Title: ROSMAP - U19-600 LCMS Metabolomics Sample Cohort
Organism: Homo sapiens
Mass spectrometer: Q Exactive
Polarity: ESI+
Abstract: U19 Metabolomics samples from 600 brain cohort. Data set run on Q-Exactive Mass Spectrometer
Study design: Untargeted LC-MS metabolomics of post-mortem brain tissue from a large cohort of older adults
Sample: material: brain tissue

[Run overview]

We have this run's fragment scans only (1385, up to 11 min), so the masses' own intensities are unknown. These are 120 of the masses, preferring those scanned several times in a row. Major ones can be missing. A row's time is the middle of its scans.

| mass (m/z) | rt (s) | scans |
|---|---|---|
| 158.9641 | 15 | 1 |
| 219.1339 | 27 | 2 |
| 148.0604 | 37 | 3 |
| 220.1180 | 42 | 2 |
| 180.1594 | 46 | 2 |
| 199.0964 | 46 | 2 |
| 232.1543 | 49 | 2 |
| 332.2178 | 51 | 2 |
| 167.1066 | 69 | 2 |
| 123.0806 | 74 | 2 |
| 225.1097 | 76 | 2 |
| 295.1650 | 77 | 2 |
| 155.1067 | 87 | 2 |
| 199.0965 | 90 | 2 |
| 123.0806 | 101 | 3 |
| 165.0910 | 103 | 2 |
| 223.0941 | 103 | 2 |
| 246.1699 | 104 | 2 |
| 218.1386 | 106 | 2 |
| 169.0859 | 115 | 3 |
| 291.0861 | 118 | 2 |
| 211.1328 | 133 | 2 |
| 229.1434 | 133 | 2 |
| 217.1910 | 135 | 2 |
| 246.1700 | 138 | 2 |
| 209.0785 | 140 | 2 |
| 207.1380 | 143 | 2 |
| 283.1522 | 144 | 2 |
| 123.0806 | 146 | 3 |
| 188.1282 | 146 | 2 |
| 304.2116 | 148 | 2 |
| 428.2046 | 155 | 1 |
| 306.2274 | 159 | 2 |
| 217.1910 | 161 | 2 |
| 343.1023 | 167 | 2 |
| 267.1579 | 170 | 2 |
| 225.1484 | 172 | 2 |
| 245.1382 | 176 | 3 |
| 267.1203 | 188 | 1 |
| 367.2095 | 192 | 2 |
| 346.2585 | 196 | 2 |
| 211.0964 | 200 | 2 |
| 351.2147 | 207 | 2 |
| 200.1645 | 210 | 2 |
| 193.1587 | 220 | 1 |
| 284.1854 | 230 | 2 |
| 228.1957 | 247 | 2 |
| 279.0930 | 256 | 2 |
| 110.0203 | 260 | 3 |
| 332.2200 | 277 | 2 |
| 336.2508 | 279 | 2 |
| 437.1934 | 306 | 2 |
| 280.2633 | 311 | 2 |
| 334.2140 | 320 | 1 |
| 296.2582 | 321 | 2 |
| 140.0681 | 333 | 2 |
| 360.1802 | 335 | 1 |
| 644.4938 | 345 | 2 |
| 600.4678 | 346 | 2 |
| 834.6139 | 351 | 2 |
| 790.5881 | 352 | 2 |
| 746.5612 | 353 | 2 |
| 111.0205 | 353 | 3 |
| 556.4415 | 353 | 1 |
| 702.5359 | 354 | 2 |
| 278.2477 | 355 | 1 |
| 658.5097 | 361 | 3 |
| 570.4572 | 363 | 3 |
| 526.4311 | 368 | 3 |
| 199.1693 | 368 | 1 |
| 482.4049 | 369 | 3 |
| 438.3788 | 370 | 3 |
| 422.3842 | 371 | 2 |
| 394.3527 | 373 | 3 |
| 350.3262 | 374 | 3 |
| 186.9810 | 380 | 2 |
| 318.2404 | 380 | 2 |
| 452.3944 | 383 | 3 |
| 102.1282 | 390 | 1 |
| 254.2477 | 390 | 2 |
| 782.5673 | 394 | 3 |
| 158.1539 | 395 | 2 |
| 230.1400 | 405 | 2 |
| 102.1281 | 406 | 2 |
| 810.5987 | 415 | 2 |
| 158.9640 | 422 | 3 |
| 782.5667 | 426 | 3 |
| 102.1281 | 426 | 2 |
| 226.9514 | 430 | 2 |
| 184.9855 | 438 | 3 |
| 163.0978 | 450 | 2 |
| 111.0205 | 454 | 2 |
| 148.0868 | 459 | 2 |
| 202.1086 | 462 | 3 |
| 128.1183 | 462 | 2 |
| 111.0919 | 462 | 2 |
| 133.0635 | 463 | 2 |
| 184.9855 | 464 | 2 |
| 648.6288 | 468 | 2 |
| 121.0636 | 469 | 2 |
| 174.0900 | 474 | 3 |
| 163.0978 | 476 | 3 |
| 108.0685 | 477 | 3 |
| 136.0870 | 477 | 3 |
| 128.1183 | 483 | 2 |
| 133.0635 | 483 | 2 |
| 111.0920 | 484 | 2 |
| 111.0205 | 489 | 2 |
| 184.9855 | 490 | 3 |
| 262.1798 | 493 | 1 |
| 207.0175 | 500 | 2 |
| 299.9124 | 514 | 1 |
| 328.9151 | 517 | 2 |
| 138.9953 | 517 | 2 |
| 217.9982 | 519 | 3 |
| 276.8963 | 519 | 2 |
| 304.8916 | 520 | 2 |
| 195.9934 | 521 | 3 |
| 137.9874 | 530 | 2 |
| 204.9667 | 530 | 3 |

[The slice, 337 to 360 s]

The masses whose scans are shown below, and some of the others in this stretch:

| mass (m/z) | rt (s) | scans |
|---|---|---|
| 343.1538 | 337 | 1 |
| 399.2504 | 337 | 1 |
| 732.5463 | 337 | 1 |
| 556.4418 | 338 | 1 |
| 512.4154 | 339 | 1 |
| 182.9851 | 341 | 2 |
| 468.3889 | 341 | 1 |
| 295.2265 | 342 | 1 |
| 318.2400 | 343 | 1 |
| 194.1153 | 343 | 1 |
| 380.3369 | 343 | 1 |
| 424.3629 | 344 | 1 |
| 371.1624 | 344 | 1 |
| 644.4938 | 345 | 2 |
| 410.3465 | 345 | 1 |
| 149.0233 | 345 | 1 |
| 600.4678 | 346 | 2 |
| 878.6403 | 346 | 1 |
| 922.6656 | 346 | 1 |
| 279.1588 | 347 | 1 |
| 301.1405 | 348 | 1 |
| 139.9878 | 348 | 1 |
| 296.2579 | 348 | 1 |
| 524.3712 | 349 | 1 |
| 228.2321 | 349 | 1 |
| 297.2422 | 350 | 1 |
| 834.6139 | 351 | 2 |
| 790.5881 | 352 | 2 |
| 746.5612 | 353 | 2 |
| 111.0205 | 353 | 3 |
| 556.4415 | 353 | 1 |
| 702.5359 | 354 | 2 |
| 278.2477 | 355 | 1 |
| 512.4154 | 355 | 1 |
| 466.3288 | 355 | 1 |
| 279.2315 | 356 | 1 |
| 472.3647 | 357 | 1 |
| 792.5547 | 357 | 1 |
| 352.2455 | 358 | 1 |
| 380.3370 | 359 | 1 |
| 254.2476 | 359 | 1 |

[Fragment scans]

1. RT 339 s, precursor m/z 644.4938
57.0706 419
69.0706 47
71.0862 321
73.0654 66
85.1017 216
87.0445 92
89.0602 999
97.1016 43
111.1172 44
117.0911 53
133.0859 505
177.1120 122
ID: [M+NH4]+ of C32H66O11; a weak lead is CCCCCCCCCCCCOCCOCCOCCOCCOCCOCCOCCOCCOCCOCCO or something close to it. Class: Organooxygen compounds.
Peak assignments:
- 177.1120 C8H17O4+
- 133.0859 C6H13O3+
- 117.0911 C6H13O2+
- 111.1172 C8H15+
- 97.1016 C7H13+
- 89.0602 C4H9O2+
- 87.0445 C4H7O2+
- 85.1017 C6H13+
- 73.0654 C4H9O+
- 71.0862 C5H11+
- 69.0706 C5H9+
- 57.0706 C4H9+

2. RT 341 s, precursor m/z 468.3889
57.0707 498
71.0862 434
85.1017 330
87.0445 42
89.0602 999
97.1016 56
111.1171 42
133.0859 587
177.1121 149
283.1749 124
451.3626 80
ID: [M+NH4]+ of C24H50O7; a weak lead is Hexaethylene glycol monododecyl ether, CCCCCCCCCCCCOCCOCCOCCOCCOCCOCCO or something close to it. Class: Organooxygen compounds.
Peak assignments:
- 451.3626 C24H51O7+ loss of NH3
- 283.1749 C12H27O7+
- 111.1171 C8H15+
- 97.1016 C7H13+
- 87.0445 C4H7O2+
- 85.1017 C6H13+
- 71.0862 C5H11+
- 57.0707 C4H9+

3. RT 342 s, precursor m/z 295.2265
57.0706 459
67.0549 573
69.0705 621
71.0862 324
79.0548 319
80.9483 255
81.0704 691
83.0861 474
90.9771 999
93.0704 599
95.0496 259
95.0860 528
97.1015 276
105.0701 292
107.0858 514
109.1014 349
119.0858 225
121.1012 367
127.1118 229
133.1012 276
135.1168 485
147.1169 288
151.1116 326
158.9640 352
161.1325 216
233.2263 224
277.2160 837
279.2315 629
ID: C18H31O3+; most likely C18H30O3 as [M+H]+. No structure assigned.
Peak assignments:
- 277.2160 C18H29O2+ loss of H2O
- 233.2263 C17H29+ loss of CH2O3
- 161.1325 C12H17+
- 151.1116 C10H15O+
- 147.1169 C11H15+
- 135.1168 C10H15+
- 133.1012 C10H13+
- 127.1118 C8H15O+
- 121.1012 C9H13+
- 119.0858 C9H11+
- 109.1014 C8H13+
- 107.0858 C8H11+
- 105.0701 C8H9+
- 97.1015 C7H13+
- 95.0860 C7H11+
- 95.0496 C6H7O+
- 93.0704 C7H9+
- 83.0861 C6H11+
- 81.0704 C6H9+
- 79.0548 C6H7+
- 71.0862 C5H11+
- 69.0705 C5H9+
- 67.0549 C5H7+
- 57.0706 C4H9+

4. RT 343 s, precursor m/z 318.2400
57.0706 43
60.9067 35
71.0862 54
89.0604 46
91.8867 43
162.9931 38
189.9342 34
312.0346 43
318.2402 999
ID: Composition C18H33NNaO2+; not identified further. Another ion of the same compound would help confirm this.

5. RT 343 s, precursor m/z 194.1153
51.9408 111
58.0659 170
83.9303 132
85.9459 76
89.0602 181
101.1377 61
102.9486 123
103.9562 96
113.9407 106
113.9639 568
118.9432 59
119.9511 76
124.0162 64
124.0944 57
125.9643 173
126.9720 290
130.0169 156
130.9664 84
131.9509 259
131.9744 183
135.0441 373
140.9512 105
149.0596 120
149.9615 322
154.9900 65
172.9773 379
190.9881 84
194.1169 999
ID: Reads as inorganic or metal-containing ion. A better scan would help confirm this.

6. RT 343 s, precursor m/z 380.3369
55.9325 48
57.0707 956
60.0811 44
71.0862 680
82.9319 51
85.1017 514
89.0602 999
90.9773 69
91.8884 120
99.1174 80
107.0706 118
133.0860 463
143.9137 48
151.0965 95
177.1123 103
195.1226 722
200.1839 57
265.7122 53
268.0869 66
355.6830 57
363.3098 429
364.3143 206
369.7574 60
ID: [M+NH4]+ of C20H42O5; probably 3,6,9,12-Tetraoxatetracosan-1-ol, CCCCCCCCCCCCOCCOCCOCCOCCO or a near isomer. Class: Organooxygen compounds.
Peak assignments:
- 195.1226 C8H19O5+
- 151.0965 C6H15O4+
- 107.0706 C4H11O3+
- 99.1174 C7H15+
- 85.1017 C6H13+
- 71.0862 C5H11+
- 57.0707 C4H9+

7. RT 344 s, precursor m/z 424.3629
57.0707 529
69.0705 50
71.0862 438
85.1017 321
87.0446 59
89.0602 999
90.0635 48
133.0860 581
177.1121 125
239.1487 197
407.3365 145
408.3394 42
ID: [M+NH4]+ of C22H46O6; a weak lead is Laureth-5, CCCCCCCCCCCCOCCOCCOCCOCCOCCO or something close to it. Class: Organooxygen compounds.
Peak assignments:
- 407.3365 C22H47O6+ loss of NH3
- 239.1487 C10H23O6+
- 87.0446 C4H7O2+
- 85.1017 C6H13+
- 71.0862 C5H11+
- 69.0705 C5H9+
- 57.0707 C4H9+

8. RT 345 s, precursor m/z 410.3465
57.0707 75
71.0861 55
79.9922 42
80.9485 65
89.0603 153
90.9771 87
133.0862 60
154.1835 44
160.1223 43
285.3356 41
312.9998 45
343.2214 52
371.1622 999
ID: C21H48NO6+; most likely C21H44O6 as [M+NH4]+. No structure assigned. Much of the strong signal is not assigned to this ion.

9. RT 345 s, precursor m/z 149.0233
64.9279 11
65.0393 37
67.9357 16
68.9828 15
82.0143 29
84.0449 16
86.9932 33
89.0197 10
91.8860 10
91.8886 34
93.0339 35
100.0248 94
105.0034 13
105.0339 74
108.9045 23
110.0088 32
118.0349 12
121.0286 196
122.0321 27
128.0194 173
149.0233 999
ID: Composition C8H5O3+; not identified further. May be an in-source fragment.

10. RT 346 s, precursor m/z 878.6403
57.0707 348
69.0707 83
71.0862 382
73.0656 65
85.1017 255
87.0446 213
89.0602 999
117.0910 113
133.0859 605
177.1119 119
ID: [M+NH4]+ of C43H88O16; a weak lead is CCCCCCCCCCCCCOCCOCCOCCOCCOCCOCCOCCOCCOCCOCCOCCOCCOCCOCCOCCO or something close to it.
Peak assignments:
- 177.1119 C8H17O4+
- 133.0859 C6H13O3+
- 117.0910 C6H13O2+
- 89.0602 C4H9O2+
- 87.0446 C4H7O2+
- 85.1017 C6H13+
- 73.0656 C4H9O+
- 71.0862 C5H11+
- 69.0707 C5H9+
- 57.0707 C4H9+
Ranked candidates for C43H88O16 [M+NH4]+:
- CCCCCCCCCCCCCOCCOCCOCCOCCOCCOCCOCCOCCOCCOCCOCCOCCOCCOCCOCCO 0.28
- CC(C)CCCCCCCCCCOCCOCCOCCOCCOCCOCCOCCOCCOCCOCCOCCOCCOCCOCCOCCO 0.07
- not listed 0.65

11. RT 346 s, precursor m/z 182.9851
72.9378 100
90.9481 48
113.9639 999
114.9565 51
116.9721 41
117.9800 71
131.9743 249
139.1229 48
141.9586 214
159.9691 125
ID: Reads as inorganic or metal-containing ion.

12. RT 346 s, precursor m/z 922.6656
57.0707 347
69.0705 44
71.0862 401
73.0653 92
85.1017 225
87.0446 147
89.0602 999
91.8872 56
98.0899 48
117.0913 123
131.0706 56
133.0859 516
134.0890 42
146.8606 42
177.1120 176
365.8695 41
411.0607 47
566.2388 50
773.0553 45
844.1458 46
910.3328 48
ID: [M+NH4]+ of C45H92O17; a weak lead is CCCCCCCCCCCCCOCCOCCOCCOCCOCCOCCOCCOCCOCCOCCOCCOCCOCCOCCOCCOCCO or something close to it.
Peak assignments:
- 177.1120 C8H17O4+
- 133.0859 C6H13O3+
- 131.0706 C6H11O3+
- 117.0913 C6H13O2+
- 89.0602 C4H9O2+
- 87.0446 C4H7O2+
- 85.1017 C6H13+
- 73.0653 C4H9O+
- 71.0862 C5H11+
- 69.0705 C5H9+
- 57.0707 C4H9+
Ranked candidates for C45H92O17 [M+NH4]+:
- CCCCCCCCCCCCCOCCOCCOCCOCCOCCOCCOCCOCCOCCOCCOCCOCCOCCOCCOCCOCCO 0.33
- CC(C)CCCCCCCCCCOCCOCCOCCOCCOCCOCCOCCOCCOCCOCCOCCOCCOCCOCCOCCOCCO 0.09
- not listed 0.58

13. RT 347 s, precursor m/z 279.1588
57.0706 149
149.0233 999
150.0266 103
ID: [M+H]+ of C16H22O4; a weak lead is Dibutyl phthalate, CCCCOC(=O)c1ccccc1C(=O)OCCCC or something close to it. Class: Benzene and substituted derivatives.
Peak assignments:
- 149.0233 C8H5O3+
- 57.0706 C4H9+

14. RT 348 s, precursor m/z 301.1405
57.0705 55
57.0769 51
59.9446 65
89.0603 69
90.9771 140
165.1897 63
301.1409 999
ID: Appears at about the same time as scan 13, and the two masses fit one molecule, C16H22O4, as [M+H]+ there and [M+Na]+ here. So this ion is probably C16H22NaO4+.

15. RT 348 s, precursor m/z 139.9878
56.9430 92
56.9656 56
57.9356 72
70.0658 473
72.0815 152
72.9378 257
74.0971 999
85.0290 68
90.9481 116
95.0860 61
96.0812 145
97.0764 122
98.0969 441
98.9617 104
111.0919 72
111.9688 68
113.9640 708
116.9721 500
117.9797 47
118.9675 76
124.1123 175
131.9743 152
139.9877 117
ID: Reads as inorganic or metal-containing ion. A better scan would help confirm this.

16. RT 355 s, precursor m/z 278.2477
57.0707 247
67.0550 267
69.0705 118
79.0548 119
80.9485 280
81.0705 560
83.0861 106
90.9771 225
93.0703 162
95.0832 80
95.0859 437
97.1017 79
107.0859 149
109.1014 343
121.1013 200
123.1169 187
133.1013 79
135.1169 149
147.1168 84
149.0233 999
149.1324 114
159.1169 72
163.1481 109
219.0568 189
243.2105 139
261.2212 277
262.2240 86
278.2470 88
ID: Tentative composition C18H32NO+.
Peak assignments:
- 278.2470 C18H32NO+ (precursor)
- 261.2212 C18H29O+ loss of NH3
- 243.2105 C18H27+ loss of H2O + NH3
- 163.1481 C12H19+
- 149.1324 C11H17+
- 147.1168 C11H15+
- 135.1169 C10H15+
- 133.1013 C10H13+
- 123.1169 C9H15+
- 121.1013 C9H13+
- 109.1014 C8H13+
- 107.0859 C8H11+
- 97.1017 C7H13+
- 95.0859 C7H11+
- 93.0703 C7H9+
- 83.0861 C6H11+
- 81.0705 C6H9+
- 79.0548 C6H7+
- 69.0705 C5H9+
- 67.0550 C5H7+
- 57.0707 C4H9+

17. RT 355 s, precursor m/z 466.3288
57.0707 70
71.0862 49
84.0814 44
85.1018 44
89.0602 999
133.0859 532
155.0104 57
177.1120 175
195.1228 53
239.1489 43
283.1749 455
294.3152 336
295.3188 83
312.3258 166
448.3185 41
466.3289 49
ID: Tentatively the lipid LPE O-18:1 (C23H48NO6P, [M+H]+).
Peak assignments:
- 466.3289 C23H49NO6P+ (precursor)
- 448.3185 C23H47NO5P+ loss of H2O
- 312.3258 C20H42NO+
- 294.3152 C20H40N+
- 155.0104 C3H8O5P+
- 85.1018 C6H13+
- 84.0814 C5H10N+
- 71.0862 C5H11+
- 57.0707 C4H9+

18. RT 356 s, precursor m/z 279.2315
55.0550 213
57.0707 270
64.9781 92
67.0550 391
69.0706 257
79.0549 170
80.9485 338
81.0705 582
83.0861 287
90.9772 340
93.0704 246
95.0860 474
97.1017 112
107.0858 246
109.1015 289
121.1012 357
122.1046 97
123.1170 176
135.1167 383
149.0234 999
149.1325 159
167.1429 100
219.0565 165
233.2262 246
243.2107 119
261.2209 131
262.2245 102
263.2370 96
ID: Composition C18H31O2+; not identified further. Class: Fatty Acyls.
Peak assignments:
- 261.2209 C18H29O+ loss of H2O
- 243.2107 C18H27+ loss of 2 H2O
- 233.2262 C17H29+ loss of CH2O2
- 167.1429 C11H19O+
- 149.1325 C11H17+
- 135.1167 C10H15+
- 123.1170 C9H15+
- 121.1012 C9H13+
- 109.1015 C8H13+
- 107.0858 C8H11+
- 97.1017 C7H13+
- 95.0860 C7H11+
- 93.0704 C7H9+
- 83.0861 C6H11+
- 81.0705 C6H9+
- 79.0549 C6H7+
- 69.0706 C5H9+
- 67.0550 C5H7+
- 57.0707 C4H9+
- 55.0550 C4H7+

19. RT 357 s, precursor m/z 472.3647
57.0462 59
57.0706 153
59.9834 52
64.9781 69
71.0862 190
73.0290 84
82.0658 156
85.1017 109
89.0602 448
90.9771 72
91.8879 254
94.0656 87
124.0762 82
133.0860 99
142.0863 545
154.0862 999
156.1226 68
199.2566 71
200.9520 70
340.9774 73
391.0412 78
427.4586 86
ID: Fragments with one fitting formula: 154.0862 C8H12NO2+, 142.0863 C7H12NO2+, 133.0860 C6H13O3+, 124.0762 C7H10NO+, 94.0656 C6H8N+, 89.0602 C4H9O2+, 85.1017 C6H13+. No formula scored well. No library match.

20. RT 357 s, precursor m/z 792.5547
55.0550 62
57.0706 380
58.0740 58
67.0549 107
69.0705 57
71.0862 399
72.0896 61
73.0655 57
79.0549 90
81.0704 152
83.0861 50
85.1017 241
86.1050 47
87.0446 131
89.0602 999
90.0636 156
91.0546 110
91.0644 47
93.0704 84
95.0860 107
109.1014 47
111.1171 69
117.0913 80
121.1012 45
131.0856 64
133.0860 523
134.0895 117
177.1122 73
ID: Tentative composition C45H79NO8P+. Class: Glycerophospholipids. A better scan would help confirm this.
Peak assignments:
- 131.0856 C10H11+
- 121.1012 C9H13+
- 117.0913 C6H13O2+
- 111.1171 C8H15+
- 109.1014 C8H13+
- 95.0860 C7H11+
- 93.0704 C7H9+
- 91.0546 C7H7+
- 87.0446 C4H7O2+
- 85.1017 C6H13+
- 83.0861 C6H11+
- 81.0704 C6H9+
- 79.0549 C6H7+
- 73.0655 C4H9O+
- 71.0862 C5H11+
- 69.0705 C5H9+
- 67.0549 C5H7+
- 57.0706 C4H9+
- 55.0550 C4H7+

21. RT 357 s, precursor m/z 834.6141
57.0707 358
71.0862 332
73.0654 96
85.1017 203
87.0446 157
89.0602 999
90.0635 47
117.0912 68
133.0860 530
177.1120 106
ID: C41H88NO15+; most likely C41H84O15 as [M+NH4]+. No structure assigned. Class: Organooxygen compounds.
Peak assignments:
- 177.1120 C8H17O4+
- 133.0860 C6H13O3+
- 117.0912 C6H13O2+
- 89.0602 C4H9O2+
- 87.0446 C4H7O2+
- 85.1017 C6H13+
- 73.0654 C4H9O+
- 71.0862 C5H11+
- 57.0707 C4H9+
Ranked candidates for C41H84O15 [M+NH4]+:
- CCCCCCCCCCCCCOCCOCCOCCOCCOCCOCCOCCOCCOCCOCCOCCOCCOCCOCCO 0.28
- CC(C)CCCCCCCCCCOCCOCCOCCOCCOCCOCCOCCOCCOCCOCCOCCOCCOCCOCCO 0.06
- not listed 0.66

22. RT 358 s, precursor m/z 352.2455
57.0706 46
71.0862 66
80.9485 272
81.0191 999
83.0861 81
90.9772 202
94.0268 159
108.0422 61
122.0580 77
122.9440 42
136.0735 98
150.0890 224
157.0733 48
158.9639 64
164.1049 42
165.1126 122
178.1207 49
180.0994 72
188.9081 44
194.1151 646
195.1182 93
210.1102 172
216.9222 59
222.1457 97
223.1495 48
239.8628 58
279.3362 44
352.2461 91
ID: C18H35NNaO4+; most likely C18H35NO4 as [M+Na]+. No structure assigned.
Peak assignments:
- 352.2461 C18H35NNaO4+ (precursor)
- 222.1457 C11H21NNaO2+
- 210.1102 C9H17NNaO3+
- 194.1151 C9H17NNaO2+
- 180.0994 C8H15NNaO2+
- 178.1207 C9H17NNaO+
- 165.1126 C7H17O4+
- 164.1049 C8H15NNaO+
- 150.0890 C7H13NNaO+
- 136.0735 C6H11NNaO+
- 122.0580 C5H9NNaO+
- 108.0422 C4H7NNaO+
- 94.0268 C3H5NNaO+
- 83.0861 C6H11+
- 71.0862 C5H11+
- 57.0706 C4H9+
Ranked candidates for C18H35NO4 [M+Na]+:
- CCCCCCCCC1OOC(CCCCCCCC(N)=O)O1 (in silico) 0.19
- not listed 0.81

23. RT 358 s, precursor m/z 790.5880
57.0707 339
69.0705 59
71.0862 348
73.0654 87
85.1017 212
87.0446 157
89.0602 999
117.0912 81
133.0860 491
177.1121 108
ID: C39H84NO14+; most likely C39H80O14 as [M+NH4]+. No structure assigned.
Peak assignments:
- 177.1121 C8H17O4+
- 133.0860 C6H13O3+
- 117.0912 C6H13O2+
- 89.0602 C4H9O2+
- 87.0446 C4H7O2+
- 85.1017 C6H13+
- 73.0654 C4H9O+
- 71.0862 C5H11+
- 69.0705 C5H9+
- 57.0707 C4H9+
Ranked candidates for C39H80O14 [M+NH4]+:
- CCCCCCCCCCCCCOCCOCCOCCOCCOCCOCCOCCOCCOCCOCCOCCOCCOCCO 0.26
- CC(C)CCCCCCCCCCOCCOCCOCCOCCOCCOCCOCCOCCOCCOCCOCCOCCOCCO 0.05
- not listed 0.69

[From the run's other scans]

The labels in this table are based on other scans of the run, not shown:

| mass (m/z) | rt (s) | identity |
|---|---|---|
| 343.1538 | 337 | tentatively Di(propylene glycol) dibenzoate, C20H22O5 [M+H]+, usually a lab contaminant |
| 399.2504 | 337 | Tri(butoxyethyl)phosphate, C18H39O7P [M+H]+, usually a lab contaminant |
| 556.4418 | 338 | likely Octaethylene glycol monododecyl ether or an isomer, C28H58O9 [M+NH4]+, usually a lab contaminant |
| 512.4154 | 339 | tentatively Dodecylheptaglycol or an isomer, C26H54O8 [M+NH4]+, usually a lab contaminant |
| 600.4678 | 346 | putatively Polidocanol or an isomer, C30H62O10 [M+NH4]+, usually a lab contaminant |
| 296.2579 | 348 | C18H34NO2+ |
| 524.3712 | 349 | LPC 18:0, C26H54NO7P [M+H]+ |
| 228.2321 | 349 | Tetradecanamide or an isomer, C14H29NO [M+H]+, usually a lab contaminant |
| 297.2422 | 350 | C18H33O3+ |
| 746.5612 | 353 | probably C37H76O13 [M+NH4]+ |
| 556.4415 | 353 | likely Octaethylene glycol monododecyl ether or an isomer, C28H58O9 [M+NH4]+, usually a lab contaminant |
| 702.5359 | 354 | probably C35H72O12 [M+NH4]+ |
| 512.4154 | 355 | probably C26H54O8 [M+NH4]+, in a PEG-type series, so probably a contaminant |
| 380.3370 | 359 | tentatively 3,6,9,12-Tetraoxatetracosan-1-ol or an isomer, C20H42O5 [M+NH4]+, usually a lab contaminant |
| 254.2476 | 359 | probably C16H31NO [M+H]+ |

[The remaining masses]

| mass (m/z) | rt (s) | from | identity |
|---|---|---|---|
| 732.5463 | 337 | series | probably a PEG-type polymer or detergent, one of a series with steps of C2H4O |
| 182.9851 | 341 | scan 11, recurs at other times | probably an inorganic or metal-containing ion (perhaps background, or a peak's tail) |
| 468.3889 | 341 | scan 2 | tentatively Hexaethylene glycol monododecyl ether or an isomer, C24H50O7 [M+NH4]+, usually a lab contaminant |
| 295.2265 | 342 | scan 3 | probably C18H30O3 [M+H]+ |
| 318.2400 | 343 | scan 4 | probably C18H33NNaO2+ |
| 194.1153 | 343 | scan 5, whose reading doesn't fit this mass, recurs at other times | no label (perhaps background, or a peak's tail) |
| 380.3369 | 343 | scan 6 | likely 3,6,9,12-Tetraoxatetracosan-1-ol or an isomer, C20H42O5 [M+NH4]+, usually a lab contaminant |
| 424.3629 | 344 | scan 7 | tentatively Laureth-5 or an isomer, C22H46O6 [M+NH4]+, usually a lab contaminant |
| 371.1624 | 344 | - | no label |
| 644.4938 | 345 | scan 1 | tentatively CCCCCCCCCCCCOCCOCCOCCOCCOCCOCCOCCOCCOCCOCCO or an isomer, C32H66O11 [M+NH4]+, usually a lab contaminant |
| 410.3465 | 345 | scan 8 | probably C21H44O6 [M+NH4]+ (the spectrum may be mixed) |
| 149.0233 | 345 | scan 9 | probably C8H5O3+ |
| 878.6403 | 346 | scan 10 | tentatively CCCCCCCCCCCCCOCCOCCOCCOCCOCCOCCOCCOCCOCCOCCOCCOCCOCCOCCOCCO or an isomer, C43H88O16 [M+NH4]+, usually a lab contaminant |
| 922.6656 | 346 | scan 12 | tentatively CCCCCCCCCCCCCOCCOCCOCCOCCOCCOCCOCCOCCOCCOCCOCCOCCOCCOCCOCCOCCO or an isomer, C45H92O17 [M+NH4]+, usually a lab contaminant |
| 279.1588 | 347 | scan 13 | tentatively Dibutyl phthalate or an isomer, C16H22O4 [M+H]+, usually a lab contaminant |
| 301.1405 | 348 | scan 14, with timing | probably [M+Na]+ of the molecule that gives 279.1588 (tentatively Dibutyl phthalate or an isomer), usually a lab contaminant |
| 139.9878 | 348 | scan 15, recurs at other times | probably an inorganic or metal-containing ion (perhaps background, or a peak's tail) |
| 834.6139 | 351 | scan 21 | probably C41H84O15 [M+NH4]+ |
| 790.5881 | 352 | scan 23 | probably C39H80O14 [M+NH4]+ |
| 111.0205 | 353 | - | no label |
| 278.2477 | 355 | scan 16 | tentatively C18H32NO+ |
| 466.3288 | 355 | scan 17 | tentatively LPE O-18:1, C23H48NO6P [M+H]+ |
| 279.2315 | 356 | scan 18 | C18H31O2+ |
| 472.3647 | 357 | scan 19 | no label |
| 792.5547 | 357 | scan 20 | tentatively C45H79NO8P+ |
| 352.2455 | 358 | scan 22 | probably C18H35NO4 [M+Na]+ |

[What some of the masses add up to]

- At 347 s, 2 masses probably come from one molecule, tentatively Dibutyl phthalate or an isomer (C16H22O4), usually a lab contaminant: 279.1588 [M+H]+ and 301.1405 [M+Na]+.